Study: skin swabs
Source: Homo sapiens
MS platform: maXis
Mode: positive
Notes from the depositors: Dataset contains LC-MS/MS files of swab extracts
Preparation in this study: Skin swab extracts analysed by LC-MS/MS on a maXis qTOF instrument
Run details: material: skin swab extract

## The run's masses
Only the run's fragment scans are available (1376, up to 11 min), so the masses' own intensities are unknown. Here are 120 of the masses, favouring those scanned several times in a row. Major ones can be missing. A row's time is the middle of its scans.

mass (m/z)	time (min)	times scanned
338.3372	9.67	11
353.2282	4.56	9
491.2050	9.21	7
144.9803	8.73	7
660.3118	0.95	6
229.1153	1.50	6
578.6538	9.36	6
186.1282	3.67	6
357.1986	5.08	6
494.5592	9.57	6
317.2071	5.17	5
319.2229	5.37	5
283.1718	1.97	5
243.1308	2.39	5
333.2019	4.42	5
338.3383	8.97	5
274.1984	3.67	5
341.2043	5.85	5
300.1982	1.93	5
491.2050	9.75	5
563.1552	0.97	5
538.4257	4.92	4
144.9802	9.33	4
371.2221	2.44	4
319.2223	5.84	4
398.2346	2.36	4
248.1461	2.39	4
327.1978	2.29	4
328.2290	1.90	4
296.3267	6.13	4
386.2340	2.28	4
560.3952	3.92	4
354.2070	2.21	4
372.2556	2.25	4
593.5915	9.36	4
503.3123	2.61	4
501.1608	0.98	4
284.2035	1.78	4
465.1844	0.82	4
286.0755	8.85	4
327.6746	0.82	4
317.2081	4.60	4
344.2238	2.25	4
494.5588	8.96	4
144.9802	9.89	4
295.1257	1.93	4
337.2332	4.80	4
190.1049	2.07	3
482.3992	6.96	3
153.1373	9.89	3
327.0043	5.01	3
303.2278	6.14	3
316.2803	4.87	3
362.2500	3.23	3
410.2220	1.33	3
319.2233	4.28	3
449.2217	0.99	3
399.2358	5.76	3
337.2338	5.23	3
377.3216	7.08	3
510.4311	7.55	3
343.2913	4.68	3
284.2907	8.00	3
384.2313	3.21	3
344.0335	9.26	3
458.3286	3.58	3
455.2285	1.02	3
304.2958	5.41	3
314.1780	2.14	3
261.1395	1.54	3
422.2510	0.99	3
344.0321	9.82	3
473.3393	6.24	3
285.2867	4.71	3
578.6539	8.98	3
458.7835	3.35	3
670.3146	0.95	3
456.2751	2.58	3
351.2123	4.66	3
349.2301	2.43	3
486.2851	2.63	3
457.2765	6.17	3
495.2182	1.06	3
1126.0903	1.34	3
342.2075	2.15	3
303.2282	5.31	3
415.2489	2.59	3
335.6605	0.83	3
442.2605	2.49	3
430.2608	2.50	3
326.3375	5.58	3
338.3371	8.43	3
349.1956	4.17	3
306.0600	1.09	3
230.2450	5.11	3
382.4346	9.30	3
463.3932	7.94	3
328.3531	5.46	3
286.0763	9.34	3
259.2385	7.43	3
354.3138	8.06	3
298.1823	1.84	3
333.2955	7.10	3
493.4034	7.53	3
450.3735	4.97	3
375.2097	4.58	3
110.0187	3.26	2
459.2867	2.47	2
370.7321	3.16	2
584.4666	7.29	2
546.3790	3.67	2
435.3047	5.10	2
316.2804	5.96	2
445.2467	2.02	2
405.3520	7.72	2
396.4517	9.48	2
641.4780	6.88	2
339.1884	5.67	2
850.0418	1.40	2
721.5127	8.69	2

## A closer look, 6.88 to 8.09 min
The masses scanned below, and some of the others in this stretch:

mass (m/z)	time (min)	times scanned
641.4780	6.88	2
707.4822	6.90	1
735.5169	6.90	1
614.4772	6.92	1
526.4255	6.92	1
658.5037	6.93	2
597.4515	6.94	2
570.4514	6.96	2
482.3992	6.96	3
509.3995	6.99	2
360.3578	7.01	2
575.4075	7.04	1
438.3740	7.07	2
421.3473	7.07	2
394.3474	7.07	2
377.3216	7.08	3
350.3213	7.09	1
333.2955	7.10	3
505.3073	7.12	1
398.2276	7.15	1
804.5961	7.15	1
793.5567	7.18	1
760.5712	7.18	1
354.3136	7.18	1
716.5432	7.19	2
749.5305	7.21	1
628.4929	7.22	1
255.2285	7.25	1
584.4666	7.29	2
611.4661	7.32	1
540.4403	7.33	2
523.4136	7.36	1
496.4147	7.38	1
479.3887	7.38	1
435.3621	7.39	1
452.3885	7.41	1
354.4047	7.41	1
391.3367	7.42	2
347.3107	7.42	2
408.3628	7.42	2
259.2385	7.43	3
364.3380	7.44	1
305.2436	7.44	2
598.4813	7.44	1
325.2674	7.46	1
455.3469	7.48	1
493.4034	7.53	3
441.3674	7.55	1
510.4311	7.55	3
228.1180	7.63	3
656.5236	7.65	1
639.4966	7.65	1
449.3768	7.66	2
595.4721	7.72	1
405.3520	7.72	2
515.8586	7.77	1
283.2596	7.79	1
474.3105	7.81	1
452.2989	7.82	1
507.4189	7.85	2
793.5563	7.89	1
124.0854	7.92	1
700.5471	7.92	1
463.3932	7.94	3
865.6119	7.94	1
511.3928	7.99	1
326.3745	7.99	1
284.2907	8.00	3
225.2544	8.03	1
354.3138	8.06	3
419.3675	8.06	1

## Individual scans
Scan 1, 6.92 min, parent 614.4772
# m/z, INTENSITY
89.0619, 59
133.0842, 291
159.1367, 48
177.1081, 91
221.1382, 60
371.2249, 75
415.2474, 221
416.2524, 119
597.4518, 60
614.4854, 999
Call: Neutral losses: NH3 to 597.4518.

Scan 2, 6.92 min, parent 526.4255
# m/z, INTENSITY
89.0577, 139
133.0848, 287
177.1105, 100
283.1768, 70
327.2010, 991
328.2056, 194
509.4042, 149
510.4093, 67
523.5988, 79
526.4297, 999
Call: Likely formula C27H56O8 ([M+NH4]+, ion C27H60NO8+). This scan alone may not settle the call. (p = 0.80).
Peak assignments:
  283.1768 C12H27O7+
  327.2010 C14H31O8+ (loss of C13H29N)
  509.4042 C27H57O8+ (loss of NH3)
  526.4297 precursor

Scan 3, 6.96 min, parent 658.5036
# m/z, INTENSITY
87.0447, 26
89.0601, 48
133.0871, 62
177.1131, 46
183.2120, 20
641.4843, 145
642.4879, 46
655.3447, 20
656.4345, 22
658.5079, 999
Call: Best ion formula, uncertain: C33H72NO11+. This scan alone may not settle the call. (p = 0.69).
Peak assignments:
  87.0447 C4H7O2+
  89.0601 C4H9O2+
  133.0871 C6H13O3+
  177.1131 C8H17O4+
  183.2120 C13H27+
  641.4843 C33H69O11+ (loss of NH3)
  658.5079 precursor
Structure candidates for C33H68O11 [M+NH4]+, most likely first:
  C13-Alcohol-10-ethoxylate, CCCCCCCCCCCCCOCCOCCOCCOCCOCCOCCOCCOCCOCCOCCO, p=0.19
  CCCCCCCOCCOCCOCCOCCOCC(O)COCCOCCOCCOCCOCCCCCCC, p=0.03
  not listed, p=0.78

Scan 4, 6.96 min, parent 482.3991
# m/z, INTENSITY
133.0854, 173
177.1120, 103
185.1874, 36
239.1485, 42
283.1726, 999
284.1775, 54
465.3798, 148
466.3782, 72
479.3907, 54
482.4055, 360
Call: Likely formula C25H52O7 ([M+NH4]+, ion C25H56NO7+). This scan alone may not settle the call. (p = 0.79).
Peak assignments:
  239.1485 C10H23O6+
  283.1726 C12H27O7+ (loss of C13H29N)
  465.3798 C25H53O7+ (loss of NH3)
  466.3782 C24H52NO7+ (loss of CH4)
  482.4055 precursor
Structure candidates for C25H52O7 [M+NH4]+, most likely first:
  CCCCCCCCCCCCCOCCOCCOCCOCCOCCOCCO, p=0.18
  CCCCCCCCCCCC(C)OCCOCCOCCOCCOCCOCCO (in silico), p=0.08
  not listed, p=0.74

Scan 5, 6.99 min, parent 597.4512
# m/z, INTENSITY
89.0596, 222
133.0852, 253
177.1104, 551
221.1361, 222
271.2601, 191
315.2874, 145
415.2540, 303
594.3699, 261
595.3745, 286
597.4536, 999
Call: Best ion formula, uncertain: C31H65O10+. This scan alone may not settle the call. (p = 0.74).
Peak assignments:
  89.0596 C4H9O2+
  133.0852 C6H13O3+
  177.1104 C8H17O4+
  221.1361 C10H21O5+
  271.2601 C17H35O2+
  315.2874 C19H39O3+
  415.2540 C18H39O10+ (loss of C13H26)
  597.4536 precursor
Structure candidates for C31H64O10 [M+H]+, most likely first:
  CCCCCCCC(CCCCC)OCCOCCOCCOCCOCCOCCOCCOCCOCCO, p=0.09
  CCCCCCCCCCCCCOCCOCCOCCOCCOCCOCCOCCOCCOCCO, p=0.09
  not listed, p=0.82

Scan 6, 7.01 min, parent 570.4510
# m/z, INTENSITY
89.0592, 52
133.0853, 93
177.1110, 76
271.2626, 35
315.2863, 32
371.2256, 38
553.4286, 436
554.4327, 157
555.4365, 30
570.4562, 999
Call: Best ion formula, uncertain: C36H60NO4+. This scan alone may not settle the call. (p = 0.74).
Peak assignments:
  271.2626 C17H35O2+
  315.2863 C19H39O3+
  553.4286 C36H57O4+ (loss of NH3)
  570.4562 precursor

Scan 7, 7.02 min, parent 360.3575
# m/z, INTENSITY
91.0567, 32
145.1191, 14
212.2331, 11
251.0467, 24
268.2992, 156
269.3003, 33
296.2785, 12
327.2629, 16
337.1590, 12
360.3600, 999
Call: Likely Cetalkonium, CCCCCCCCCCCCCCCC[N+](C)(C)Cc1ccccc1 or a close isomer (C25H46N, [M]+). This scan alone may not settle the call. (p = 0.77).
Peak assignments:
  268.2992 C18H38N+ (loss of C7H8)
  360.3600 precursor
Structure candidates, most likely first:
  Cetalkonium, CCCCCCCCCCCCCCCC[N+](C)(C)Cc1ccccc1 as [M]+, p=0.28
  N-benzyloctadecan-1-amine, CCCCCCCCCCCCCCCCCCNCc1ccccc1 as [M+H]+, p=0.03
  not listed, p=0.69

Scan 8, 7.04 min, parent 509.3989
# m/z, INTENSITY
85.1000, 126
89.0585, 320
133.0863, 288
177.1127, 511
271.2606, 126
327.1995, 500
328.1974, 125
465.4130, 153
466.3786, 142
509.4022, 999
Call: Appears at about the same time as scan 2, and the two masses fit one molecule, C27H56O8, as [M+NH4]+ there and [M+H]+ here. From this scan alone: Best ion formula, uncertain: C34H53O3+. This scan alone may not settle the call.

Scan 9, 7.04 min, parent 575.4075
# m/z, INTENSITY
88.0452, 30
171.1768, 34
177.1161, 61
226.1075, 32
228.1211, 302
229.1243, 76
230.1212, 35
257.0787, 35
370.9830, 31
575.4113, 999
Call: Best ion formula, uncertain: C29H60NaO9+. Another ion of the same compound would help confirm this.

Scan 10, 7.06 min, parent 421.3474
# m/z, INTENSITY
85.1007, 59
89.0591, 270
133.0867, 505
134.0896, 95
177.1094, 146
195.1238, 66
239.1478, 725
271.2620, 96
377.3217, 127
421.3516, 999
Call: Likely formula C23H48O6 ([M+H]+, ion C23H49O6+). (p = 0.94). Likely class: Organooxygen compounds.
Peak assignments:
  85.1007 C6H13+
  195.1238 C8H19O5+
  239.1478 C10H23O6+ (loss of C13H26)
  271.2620 C17H35O2+ (loss of C6H14O4)
  377.3217 C21H45O5+ (loss of C2H4O)
  421.3516 precursor
Structure candidates for C23H48O6 [M+H]+, most likely first:
  2-[2-[2-[2-(2-tridecoxyethoxy)ethoxy]ethoxy]ethoxy]ethanol, CCCCCCCCCCCCCOCCOCCOCCOCCOCCO, p=0.46
  CC(C)CC(C)CC(C)CC(C)COCCOCCOCCOCCOCCO, p=0.04
  CC(C)CC(C)CCCC(C)CCOCCOCCOCCOCCOCCO, p=0.03
  not listed, p=0.47

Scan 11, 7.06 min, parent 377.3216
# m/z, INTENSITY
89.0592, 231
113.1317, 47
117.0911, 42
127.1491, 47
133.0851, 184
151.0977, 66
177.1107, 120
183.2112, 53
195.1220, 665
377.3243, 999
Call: Likely formula C21H44O5 ([M+H]+, ion C21H45O5+). (p = 0.94).
Peak assignments:
  113.1317 C8H17+
  117.0911 C6H13O2+
  127.1491 C9H19+
  151.0977 C6H15O4+
  183.2112 C13H27+ (loss of C8H18O5)
  195.1220 C8H19O5+ (loss of C13H26)
  377.3243 precursor
Structure candidates for C21H44O5 [M+H]+, most likely first:
  2-[2-[2-(2-tridecoxyethoxy)ethoxy]ethoxy]ethanol, CCCCCCCCCCCCCOCCOCCOCCOCCO, p=0.43
  2-[2-[2-[2-(11-methyldodecoxy)ethoxy]ethoxy]ethoxy]ethanol, CC(C)CCCCCCCCCCOCCOCCOCCOCCO, p=0.05
  not listed, p=0.52

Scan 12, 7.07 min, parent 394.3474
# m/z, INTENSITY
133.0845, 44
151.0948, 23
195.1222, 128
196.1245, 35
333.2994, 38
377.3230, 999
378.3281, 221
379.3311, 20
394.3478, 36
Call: Appears at about the same time as scan 11, and together they fit one molecule, C21H44O5, as [M+H]+ there and [M+NH4]+ here. The ion is then C21H48NO5+.
Peak assignments:
  195.1222 C8H19O5+ (loss of C13H29N)
  377.3230 C21H45O5+ (loss of NH3)
  394.3478 precursor
Structure candidates for C21H44O5 [M+NH4]+, most likely first:
  2-[2-[2-(2-tridecoxyethoxy)ethoxy]ethoxy]ethanol, CCCCCCCCCCCCCOCCOCCOCCOCCO, p=0.24
  2-[2-[2-[2-(11-methyldodecoxy)ethoxy]ethoxy]ethoxy]ethanol, CC(C)CCCCCCCCCCOCCOCCOCCOCCO, p=0.10
  CCCCCCCCCC(C)CCOCCOCCOCCOCCO (in silico), p=0.03
  not listed, p=0.63

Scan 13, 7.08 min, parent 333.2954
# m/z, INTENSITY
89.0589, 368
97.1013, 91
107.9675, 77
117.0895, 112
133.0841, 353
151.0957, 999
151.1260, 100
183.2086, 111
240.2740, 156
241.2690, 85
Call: Likely formula C19H40O4 ([M+H]+, ion C19H41O4+). (p = 0.88). Likely class: Organooxygen compounds. This scan alone may not settle the call.
Peak assignments:
  97.1013 C7H13+
  117.0895 C6H13O2+
  151.0957 C6H15O4+ (loss of C13H26)
  183.2086 C13H27+ (loss of C6H14O4)
Structure candidates for C19H40O4 [M+H]+, most likely first:
  2-[2-(2-tridecoxyethoxy)ethoxy]ethanol, CCCCCCCCCCCCCOCCOCCOCCO, p=0.32
  not listed, p=0.68

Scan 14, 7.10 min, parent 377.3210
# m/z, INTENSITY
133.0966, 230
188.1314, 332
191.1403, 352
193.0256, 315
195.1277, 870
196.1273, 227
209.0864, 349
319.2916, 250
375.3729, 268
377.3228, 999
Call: Best ion formula, uncertain: C21H45O5+. This scan alone may not settle the call. Some main peaks are unassigned, so the spectrum may be mixed.

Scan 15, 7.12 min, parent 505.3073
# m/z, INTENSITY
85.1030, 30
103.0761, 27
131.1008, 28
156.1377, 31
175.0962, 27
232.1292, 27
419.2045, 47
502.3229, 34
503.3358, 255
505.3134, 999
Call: Small ions: 85.1030 C6H13+.

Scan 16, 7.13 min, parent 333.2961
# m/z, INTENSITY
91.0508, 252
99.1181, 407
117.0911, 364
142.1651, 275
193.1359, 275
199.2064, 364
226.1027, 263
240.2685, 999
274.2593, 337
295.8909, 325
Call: Best ion formula, uncertain: C19H41O4+. This scan alone may not settle the call.

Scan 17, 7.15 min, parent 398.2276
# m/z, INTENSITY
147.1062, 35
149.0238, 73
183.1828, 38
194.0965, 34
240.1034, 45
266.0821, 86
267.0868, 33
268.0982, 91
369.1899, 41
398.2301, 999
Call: [M+H]+ of C24H31NO4; best candidate, uncertain: Diethylamino hydroxybenzoyl hexyl benzoate, CCCCCCOC(=O)c1ccccc1C(=O)c1ccc(N(CC)CC)cc1O. This scan alone may not settle the call. (p = 0.55).
Peak assignments:
  149.0238 C8H5O3+
  194.0965 C14H12N+
  240.1034 C15H14NO2+ (loss of C9H18O2)
  268.0982 C16H14NO3+ (loss of C8H18O)
  398.2301 precursor
Structure candidates for C24H31NO4 [M+H]+, most likely first:
  Diethylamino hydroxybenzoyl hexyl benzoate, CCCCCCOC(=O)c1ccccc1C(=O)c1ccc(N(CC)CC)cc1O, p=0.55
  hexyl 2-[5-(diethylamino)-2-hydroxybenzoyl]benzoate, CCCCCCOC(=O)c1ccccc1C(=O)c1cc(N(CC)CC)ccc1O, p=0.05
  not listed, p=0.40

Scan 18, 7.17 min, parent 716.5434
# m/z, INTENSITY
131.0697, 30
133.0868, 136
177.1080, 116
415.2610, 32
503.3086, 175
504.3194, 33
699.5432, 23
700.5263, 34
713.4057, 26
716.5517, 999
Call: Best ion formula, uncertain: C36H78NO12+. This scan alone may not settle the call. (p = 0.70).
Peak assignments:
  131.0697 C6H11O3+
  133.0868 C6H13O3+
  503.3086 C22H47O12+
  700.5263 C35H74NO12+ (loss of CH4)
  716.5517 precursor
Structure candidates for C36H74O12 [M+NH4]+, most likely first:
  CCCCCCCCCCCCCCOCCOCCOCCOCCOCCOCCOCCOCCOCCOCCOCCO, p=0.13
  not listed, p=0.87

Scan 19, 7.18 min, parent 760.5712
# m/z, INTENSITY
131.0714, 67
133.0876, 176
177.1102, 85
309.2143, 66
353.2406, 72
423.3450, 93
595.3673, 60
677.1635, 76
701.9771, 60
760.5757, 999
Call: Best ion formula, uncertain: C38H82NO13+. This scan alone may not settle the call.

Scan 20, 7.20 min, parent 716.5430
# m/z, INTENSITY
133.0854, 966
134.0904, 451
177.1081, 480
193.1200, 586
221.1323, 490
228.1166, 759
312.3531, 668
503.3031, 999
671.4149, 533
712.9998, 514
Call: Best ion formula, uncertain: C36H78NO12+. This scan alone may not settle the call. (p = 0.70).
Peak assignments:
  133.0854 C6H13O3+
  193.1200 C12H17O2+
  221.1323 C17H17+
  503.3031 C22H47O12+

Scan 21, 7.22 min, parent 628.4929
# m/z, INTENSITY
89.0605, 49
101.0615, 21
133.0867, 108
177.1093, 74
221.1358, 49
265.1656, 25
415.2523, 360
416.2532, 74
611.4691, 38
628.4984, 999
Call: Likely formula C32H66O10 ([M+NH4]+, ion C32H70NO10+). This scan alone may not settle the call. (p = 0.83).
Peak assignments:
  89.0605 C4H9O2+
  101.0615 C5H9O2+
  133.0867 C6H13O3+
  221.1358 C10H21O5+
  265.1656 C12H25O6+
  415.2523 C18H39O10+
  611.4691 C32H67O10+ (loss of NH3)
  628.4984 precursor
Structure candidates for C32H66O10 [M+NH4]+, most likely first:
  CCCCCCCCCCCCCCOCCOCCOCCOCCOCCOCCOCCOCCOCCO, p=0.31
  CCCCCCCCCCCCC(C)OCCOCCOCCOCCOCCOCCOCCOCCOCCO (in silico), p=0.03
  not listed, p=0.66

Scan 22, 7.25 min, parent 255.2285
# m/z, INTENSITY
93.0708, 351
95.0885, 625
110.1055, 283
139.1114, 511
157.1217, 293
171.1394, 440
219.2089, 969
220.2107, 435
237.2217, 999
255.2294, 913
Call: The ion is C16H31O2+. This scan alone may not settle the call.

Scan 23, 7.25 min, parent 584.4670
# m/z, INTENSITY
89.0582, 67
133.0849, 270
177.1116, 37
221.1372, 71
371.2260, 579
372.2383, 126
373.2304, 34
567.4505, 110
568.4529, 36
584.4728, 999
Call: [M+NH4]+ of C30H62O9; a weak lead is CCCCCCCCCCCCCCOCCOCCOCCOCCOCCOCCOCCOCCO or something close to it. This scan alone may not settle the call. (p = 0.61).
Peak assignments:
  89.0582 C4H9O2+
  133.0849 C6H13O3+
  177.1116 C8H17O4+
  221.1372 C10H21O5+
  371.2260 C16H35O9+
  567.4505 C30H63O9+ (loss of NH3)

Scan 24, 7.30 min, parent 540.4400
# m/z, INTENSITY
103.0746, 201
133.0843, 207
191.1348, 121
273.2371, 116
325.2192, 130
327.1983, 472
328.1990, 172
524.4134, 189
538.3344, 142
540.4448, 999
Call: Best ion formula, uncertain: C28H62NO8+. This scan alone may not settle the call.

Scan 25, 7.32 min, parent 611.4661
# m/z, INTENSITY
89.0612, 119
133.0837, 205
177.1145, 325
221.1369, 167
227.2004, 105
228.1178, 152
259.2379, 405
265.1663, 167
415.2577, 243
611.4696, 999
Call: Best ion formula, uncertain: C32H67O10+. This scan alone may not settle the call.

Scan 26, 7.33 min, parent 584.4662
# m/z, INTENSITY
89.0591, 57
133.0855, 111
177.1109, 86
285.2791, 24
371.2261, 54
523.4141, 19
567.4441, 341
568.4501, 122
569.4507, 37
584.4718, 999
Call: Likely formula C30H62O9 ([M+NH4]+, ion C30H66NO9+). (p = 0.93).
Peak assignments:
  89.0591 C4H9O2+
  133.0855 C6H13O3+
  177.1109 C8H17O4+
  285.2791 C18H37O2+
  371.2261 C16H35O9+
  523.4141 C28H59O8+ (loss of C2H7NO)
  567.4441 C30H63O9+ (loss of NH3)
  584.4718 precursor
Structure candidates for C30H62O9 [M+NH4]+, most likely first:
  CCCCCCCCCCCCCCOCCOCCOCCOCCOCCOCCOCCOCCO, p=0.51
  not listed, p=0.49

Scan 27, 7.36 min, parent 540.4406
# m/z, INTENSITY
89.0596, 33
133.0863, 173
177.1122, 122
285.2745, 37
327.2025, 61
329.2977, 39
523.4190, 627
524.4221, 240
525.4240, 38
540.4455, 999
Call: [M+NH4]+ of C28H58O8; a weak lead is CCCCCCCCCCCCCCOCCOCCOCCOCCOCCOCCOCCO or something close to it. (p = 0.64).
Peak assignments:
  327.2025 C14H31O8+
  523.4190 C28H59O8+ (loss of NH3)
  540.4455 precursor

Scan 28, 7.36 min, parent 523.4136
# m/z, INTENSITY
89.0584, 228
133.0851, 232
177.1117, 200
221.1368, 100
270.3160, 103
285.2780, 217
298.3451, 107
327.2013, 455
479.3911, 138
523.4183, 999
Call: Elutes with scan 27, and the two masses fit one molecule, C28H58O8, as [M+NH4]+ there and [M+H]+ here. The ion is then C28H59O8+.
Peak assignments:
  285.2780 C18H37O2+
  327.2013 C14H31O8+ (loss of C14H28)
  479.3911 C26H55O7+ (loss of C2H4O)
  523.4183 precursor
Structure candidates for C28H58O8 [M+H]+, most likely first:
  CCCCCCCCCCCCCCOCCOCCOCCOCCOCCOCCOCCO, p=0.36
  not listed, p=0.64

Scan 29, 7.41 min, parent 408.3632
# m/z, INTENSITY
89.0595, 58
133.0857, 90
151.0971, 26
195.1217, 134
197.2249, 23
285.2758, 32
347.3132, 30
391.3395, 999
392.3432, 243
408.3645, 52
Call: [M+NH4]+ of C22H46O5; a weak lead is 2-[2-[2-(2-tetradecoxyethoxy)ethoxy]ethoxy]ethanol, CCCCCCCCCCCCCCOCCOCCOCCOCCO or something close to it. (p = 0.62).
Peak assignments:
  195.1217 C8H19O5+
  391.3395 C22H47O5+ (loss of NH3)
  408.3645 precursor

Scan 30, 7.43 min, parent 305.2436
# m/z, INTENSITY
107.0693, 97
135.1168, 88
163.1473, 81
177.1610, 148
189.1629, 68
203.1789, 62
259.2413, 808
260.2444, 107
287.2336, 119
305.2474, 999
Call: Best ion formula, uncertain: C20H33O2+. (p = 0.80).
Peak assignments:
  135.1168 C10H15+ (loss of C10H18O2)
  163.1473 C12H19+ (loss of C8H14O2)
  189.1629 C14H21+ (loss of C6H12O2)
  203.1789 C15H23+ (loss of C5H10O2)
  259.2413 C19H31+ (loss of CH2O2)
  287.2336 C20H31O+ (loss of H2O)
  305.2474 precursor

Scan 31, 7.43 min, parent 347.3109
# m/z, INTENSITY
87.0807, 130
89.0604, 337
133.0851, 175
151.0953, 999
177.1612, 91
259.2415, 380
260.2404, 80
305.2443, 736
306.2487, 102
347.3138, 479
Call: Likely formula C20H42O4 ([M+H]+, ion C20H43O4+). This scan alone may not settle the call. (p = 0.79).
Peak assignments:
  87.0807 C5H11O+
  151.0953 C6H15O4+ (loss of C14H28)
  259.2415 C19H31+
  347.3138 precursor
Structure candidates for C20H42O4 [M+H]+, most likely first:
  2-[2-(2-tetradecoxyethoxy)ethoxy]ethanol, CCCCCCCCCCCCCCOCCOCCOCCO, p=0.31
  not listed, p=0.69

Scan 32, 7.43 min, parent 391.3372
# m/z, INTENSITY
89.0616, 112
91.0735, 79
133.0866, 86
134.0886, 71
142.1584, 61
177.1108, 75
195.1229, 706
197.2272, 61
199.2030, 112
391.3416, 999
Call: Elutes with scan 29, and the two masses fit one molecule, C22H46O5, as [M+NH4]+ there and [M+H]+ here. That would make the ion C22H47O5+.
Peak assignments:
  91.0735 C4H11O2+
  195.1229 C8H19O5+ (loss of C14H28)
  197.2272 C14H29+ (loss of C8H18O5)
  391.3416 precursor
Structure candidates for C22H46O5 [M+H]+, most likely first:
  2-[2-[2-(2-tetradecoxyethoxy)ethoxy]ethoxy]ethanol, CCCCCCCCCCCCCCOCCOCCOCCOCCO, p=0.19
  not listed, p=0.81

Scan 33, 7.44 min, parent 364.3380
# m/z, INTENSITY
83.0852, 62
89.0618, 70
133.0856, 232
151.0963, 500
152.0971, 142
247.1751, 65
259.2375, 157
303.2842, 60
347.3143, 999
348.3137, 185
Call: Comes out with scan 31, and together they fit one molecule, C20H42O4, as [M+H]+ there and [M+NH4]+ here. [M+NH4]+ of C20H42O4; a weak lead is 2-[2-(2-tetradecoxyethoxy)ethoxy]ethanol, CCCCCCCCCCCCCCOCCOCCOCCO or something close to it. (p = 0.64). Likely class: Organooxygen compounds. This scan alone may not settle the call.
Peak assignments:
  83.0852 C6H11+
  151.0963 C6H15O4+
  347.3143 C20H43O4+ (loss of NH3)
  348.3137 C19H42NO4+ (loss of CH4)

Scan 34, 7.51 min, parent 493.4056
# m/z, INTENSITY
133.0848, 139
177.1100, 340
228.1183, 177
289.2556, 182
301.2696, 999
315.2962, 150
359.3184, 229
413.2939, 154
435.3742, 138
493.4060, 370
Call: Best ion formula, uncertain: C27H57O7+. This scan alone may not settle the call. Some main peaks are unassigned, so the spectrum may be mixed.

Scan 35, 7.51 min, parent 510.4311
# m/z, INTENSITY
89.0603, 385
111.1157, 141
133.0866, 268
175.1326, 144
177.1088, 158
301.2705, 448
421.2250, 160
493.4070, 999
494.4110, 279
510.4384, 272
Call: Best ion formula, uncertain: C27H60NO7+. This scan alone may not settle the call. (p = 0.55).
Peak assignments:
  111.1157 C8H15+
  175.1326 C9H19O3+
  493.4070 C27H57O7+ (loss of NH3)
  510.4384 precursor
Structure candidates for C27H56O7 [M+NH4]+, most likely first:
  CCCCCCCCCCCCCCCOCCOCCOCCOCCOCCOCCO, p=0.33
  not listed, p=0.67

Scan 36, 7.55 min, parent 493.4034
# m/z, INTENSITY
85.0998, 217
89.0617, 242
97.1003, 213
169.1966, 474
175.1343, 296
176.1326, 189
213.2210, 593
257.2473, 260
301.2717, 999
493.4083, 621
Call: Small ions: 169.1966 C12H25+, 97.1003 C7H13+, 85.0998 C6H13+.

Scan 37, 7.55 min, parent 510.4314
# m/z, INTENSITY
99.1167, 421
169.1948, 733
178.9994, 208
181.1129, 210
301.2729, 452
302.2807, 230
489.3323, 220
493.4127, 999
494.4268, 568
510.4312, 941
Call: Best ion formula, uncertain: C27H60NO7+. This scan alone may not settle the call.

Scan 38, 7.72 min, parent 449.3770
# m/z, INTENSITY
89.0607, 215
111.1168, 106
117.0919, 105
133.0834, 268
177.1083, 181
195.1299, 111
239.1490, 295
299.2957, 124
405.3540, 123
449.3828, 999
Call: Small ions: 111.1168 C8H15+, 89.0607 C4H9O2+.

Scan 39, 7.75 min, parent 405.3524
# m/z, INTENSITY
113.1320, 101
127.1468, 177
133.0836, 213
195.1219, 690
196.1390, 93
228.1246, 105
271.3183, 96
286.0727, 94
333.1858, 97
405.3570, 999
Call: Best ion formula, uncertain: C23H49O5+. This scan alone may not settle the call. (p = 0.72).
Peak assignments:
  113.1320 C8H17+
  127.1468 C9H19+
  195.1219 C8H19O5+
  405.3570 precursor
Structure candidates for C23H48O5 [M+H]+, most likely first:
  2-[2-[2-(2-pentadecoxyethoxy)ethoxy]ethoxy]ethanol, CCCCCCCCCCCCCCCOCCOCCOCCOCCO, p=0.27
  not listed, p=0.73

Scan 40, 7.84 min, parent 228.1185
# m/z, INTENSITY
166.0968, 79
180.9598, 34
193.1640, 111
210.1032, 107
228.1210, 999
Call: Best ion formula, uncertain: C9H19NNaO4+. Another ion of the same compound would help confirm this.

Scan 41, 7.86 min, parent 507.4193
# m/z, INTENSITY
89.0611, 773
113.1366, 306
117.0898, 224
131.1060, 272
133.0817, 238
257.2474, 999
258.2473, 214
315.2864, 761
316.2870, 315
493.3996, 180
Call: Small ions: 89.0611 C4H9O2+.

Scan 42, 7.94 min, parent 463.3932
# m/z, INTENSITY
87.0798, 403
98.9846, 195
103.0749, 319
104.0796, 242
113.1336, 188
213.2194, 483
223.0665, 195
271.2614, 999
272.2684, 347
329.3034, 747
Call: Best ion formula, uncertain: C26H55O6+. This scan alone may not settle the call. (p = 0.57).
Peak assignments:
  87.0798 C5H11O+
  103.0749 C5H11O2+
  113.1336 C8H17+
  213.2194 C14H29O+
  271.2614 C17H35O2+ (loss of C9H20O4)
  329.3034 C20H41O3+ (loss of C6H14O3)
Structure candidates for C26H54O6 [M+H]+, most likely first:
  2-[2-[2-[2-(2-hexadecoxyethoxy)ethoxy]ethoxy]ethoxy]ethanol, CCCCCCCCCCCCCCCCOCCOCCOCCOCCOCCO, p=0.20
  CCCCCCCCOCCOCCOCCOCCOCCOCCCCCCCC, p=0.05
  CCCCCCCCCCOCCOCCOCCOCCOCCOCCCCCC, p=0.04
  not listed, p=0.71

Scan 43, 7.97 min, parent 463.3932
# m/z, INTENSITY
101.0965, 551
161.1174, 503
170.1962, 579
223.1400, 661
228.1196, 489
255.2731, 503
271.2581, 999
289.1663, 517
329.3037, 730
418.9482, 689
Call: Best ion formula, uncertain: C26H55O6+. This scan alone may not settle the call. Some main peaks are unassigned, so the spectrum may be mixed.

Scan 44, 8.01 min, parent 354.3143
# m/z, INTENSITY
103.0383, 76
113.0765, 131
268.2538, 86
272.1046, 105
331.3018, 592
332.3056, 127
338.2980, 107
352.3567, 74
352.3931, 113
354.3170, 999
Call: Small ions: 103.0383 C4H7O3+.

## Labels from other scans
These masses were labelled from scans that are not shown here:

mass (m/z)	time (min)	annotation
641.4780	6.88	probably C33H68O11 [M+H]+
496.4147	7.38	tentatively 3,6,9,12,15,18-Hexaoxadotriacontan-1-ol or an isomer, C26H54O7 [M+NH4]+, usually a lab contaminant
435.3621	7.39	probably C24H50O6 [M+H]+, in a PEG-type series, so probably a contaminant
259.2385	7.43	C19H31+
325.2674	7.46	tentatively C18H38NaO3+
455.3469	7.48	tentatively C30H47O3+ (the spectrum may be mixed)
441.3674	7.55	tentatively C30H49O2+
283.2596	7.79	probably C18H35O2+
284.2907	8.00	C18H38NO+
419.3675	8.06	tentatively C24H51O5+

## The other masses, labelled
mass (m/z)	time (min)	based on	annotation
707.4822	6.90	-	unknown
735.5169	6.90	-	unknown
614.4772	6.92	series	likely an ethoxylated polymer, one of a series with steps of C2H4O
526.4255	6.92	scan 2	probably C27H56O8 [M+NH4]+, in a PEG-type series, so probably a contaminant
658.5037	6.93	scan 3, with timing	probably [M+NH4]+ of the molecule that gives 641.4780 (C33H68O11)
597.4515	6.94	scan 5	tentatively C31H65O10+
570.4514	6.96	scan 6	tentatively C36H60NO4+, in a PEG-type series, so probably a contaminant
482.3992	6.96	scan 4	probably C25H52O7 [M+NH4]+, in a PEG-type series, so probably a contaminant
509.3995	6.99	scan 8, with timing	tentatively C34H53O3+, though it may just be [M+H]+ of the molecule that gives 526.4255 (C27H56O8)
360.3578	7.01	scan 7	likely Cetalkonium or an isomer, C25H46N [M]+, usually a lab contaminant
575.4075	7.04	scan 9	tentatively C29H60NaO9+
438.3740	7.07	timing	probably [M+NH4]+ of the molecule that gives 421.3473 (C23H48O6)
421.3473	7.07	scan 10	probably C23H48O6 [M+H]+
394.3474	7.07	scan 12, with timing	probably [M+NH4]+ of the molecule that gives 377.3216 (C21H44O5)
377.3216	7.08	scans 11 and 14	probably C21H44O5 [M+H]+
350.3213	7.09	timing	probably [M+NH4]+ of the molecule that gives 333.2955 (C19H40O4)
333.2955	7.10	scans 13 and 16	probably C19H40O4 [M+H]+
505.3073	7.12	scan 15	unknown
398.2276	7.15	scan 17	tentatively Diethylamino hydroxybenzoyl hexyl benzoate, C24H31NO4 [M+H]+
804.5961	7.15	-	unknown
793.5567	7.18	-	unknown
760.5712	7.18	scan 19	tentatively C38H82NO13+
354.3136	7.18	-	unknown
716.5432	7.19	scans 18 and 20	tentatively C36H78NO12+
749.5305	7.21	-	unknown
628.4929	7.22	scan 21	probably C32H66O10 [M+NH4]+, in a PEG-type series, so probably a contaminant
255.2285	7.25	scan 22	probably C16H31O2+
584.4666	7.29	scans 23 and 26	tentatively CCCCCCCCCCCCCCOCCOCCOCCOCCOCCOCCOCCOCCO or an isomer, C30H62O9 [M+NH4]+, usually a lab contaminant
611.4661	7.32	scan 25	tentatively C32H67O10+
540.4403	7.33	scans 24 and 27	tentatively CCCCCCCCCCCCCCOCCOCCOCCOCCOCCOCCOCCO or an isomer, C28H58O8 [M+NH4]+, usually a lab contaminant
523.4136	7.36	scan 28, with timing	probably [M+H]+ of the molecule that gives 540.4403 (tentatively CCCCCCCCCCCCCCOCCOCCOCCOCCOCCOCCOCCO or an isomer), usually a lab contaminant
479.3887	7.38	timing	probably [M+H]+ of the molecule that gives 496.4147 (tentatively 3,6,9,12,15,18-Hexaoxadotriacontan-1-ol or an isomer), usually a lab contaminant
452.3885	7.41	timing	probably [M+NH4]+ of the molecule that gives 435.3621 (C24H50O6), in a PEG-type series, so probably a contaminant
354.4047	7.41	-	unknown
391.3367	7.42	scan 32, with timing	probably [M+H]+ of the molecule that gives 408.3628 (C22H46O5), usually a lab contaminant
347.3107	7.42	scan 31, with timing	probably [M+H]+ of the molecule that gives 364.3380 (tentatively 2-[2-(2-tetradecoxyethoxy)ethoxy]ethanol or an isomer), usually a lab contaminant
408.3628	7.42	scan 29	tentatively 2-[2-[2-(2-tetradecoxyethoxy)ethoxy]ethoxy]ethanol or an isomer, C22H46O5 [M+NH4]+, usually a lab contaminant
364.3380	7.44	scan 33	tentatively 2-[2-(2-tetradecoxyethoxy)ethoxy]ethanol or an isomer, C20H42O4 [M+NH4]+, usually a lab contaminant
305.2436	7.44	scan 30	tentatively C20H33O2+
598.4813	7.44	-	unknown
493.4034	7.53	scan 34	tentatively C27H57O7+ (the spectrum may be mixed)
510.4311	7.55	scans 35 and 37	tentatively C27H60NO7+
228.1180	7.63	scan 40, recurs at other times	tentatively C9H19NNaO4+ (perhaps background, or a peak's tail)
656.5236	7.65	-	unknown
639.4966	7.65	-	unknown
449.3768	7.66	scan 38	unknown
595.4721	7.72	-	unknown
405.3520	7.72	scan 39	tentatively C23H49O5+
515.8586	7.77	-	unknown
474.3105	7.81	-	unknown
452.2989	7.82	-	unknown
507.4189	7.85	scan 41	unknown
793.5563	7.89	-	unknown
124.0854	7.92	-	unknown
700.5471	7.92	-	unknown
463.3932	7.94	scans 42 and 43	tentatively C26H55O6+
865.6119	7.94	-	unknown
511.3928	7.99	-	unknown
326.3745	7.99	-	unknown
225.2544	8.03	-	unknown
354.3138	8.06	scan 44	unknown

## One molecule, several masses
- At 6.88 min, 2 masses probably come from one molecule, C33H68O11: 641.4780 [M+H]+ and 658.5037 [M+NH4]+.
- At 7.07 min, 2 masses probably come from one molecule, C23H48O6: 421.3473 [M+H]+ and 438.3740 [M+NH4]+.
- At 7.08 min, 2 masses probably come from one molecule, C21H44O5: 377.3216 [M+H]+ and 394.3474 [M+NH4]+.
- At 7.10 min, 2 masses probably come from one molecule, C19H40O4: 333.2955 [M+H]+ and 350.3213 [M+NH4]+.
- At 7.33 min, 2 masses probably come from one molecule, tentatively CCCCCCCCCCCCCCOCCOCCOCCOCCOCCOCCOCCO or an isomer (C28H58O8), usually a lab contaminant: 540.4403 [M+NH4]+ and 523.4136 [M+H]+.
- At 7.38 min, 2 masses probably come from one molecule, tentatively 3,6,9,12,15,18-Hexaoxadotriacontan-1-ol or an isomer (C26H54O7), usually a lab contaminant: 496.4147 [M+NH4]+ and 479.3887 [M+H]+.
- At 7.39 min, 2 masses probably come from one molecule, C24H50O6, in a PEG-type series, so probably a contaminant: 435.3621 [M+H]+ and 452.3885 [M+NH4]+.
- At 7.42 min, 2 masses probably come from one molecule, tentatively 2-[2-[2-(2-tetradecoxyethoxy)ethoxy]ethoxy]ethanol or an isomer (C22H46O5), usually a lab contaminant: 408.3628 [M+NH4]+ and 391.3367 [M+H]+.
- At 7.44 min, 2 masses probably come from one molecule, tentatively 2-[2-(2-tetradecoxyethoxy)ethoxy]ethanol or an isomer (C20H42O4), usually a lab contaminant: 364.3380 [M+NH4]+ and 347.3107 [M+H]+.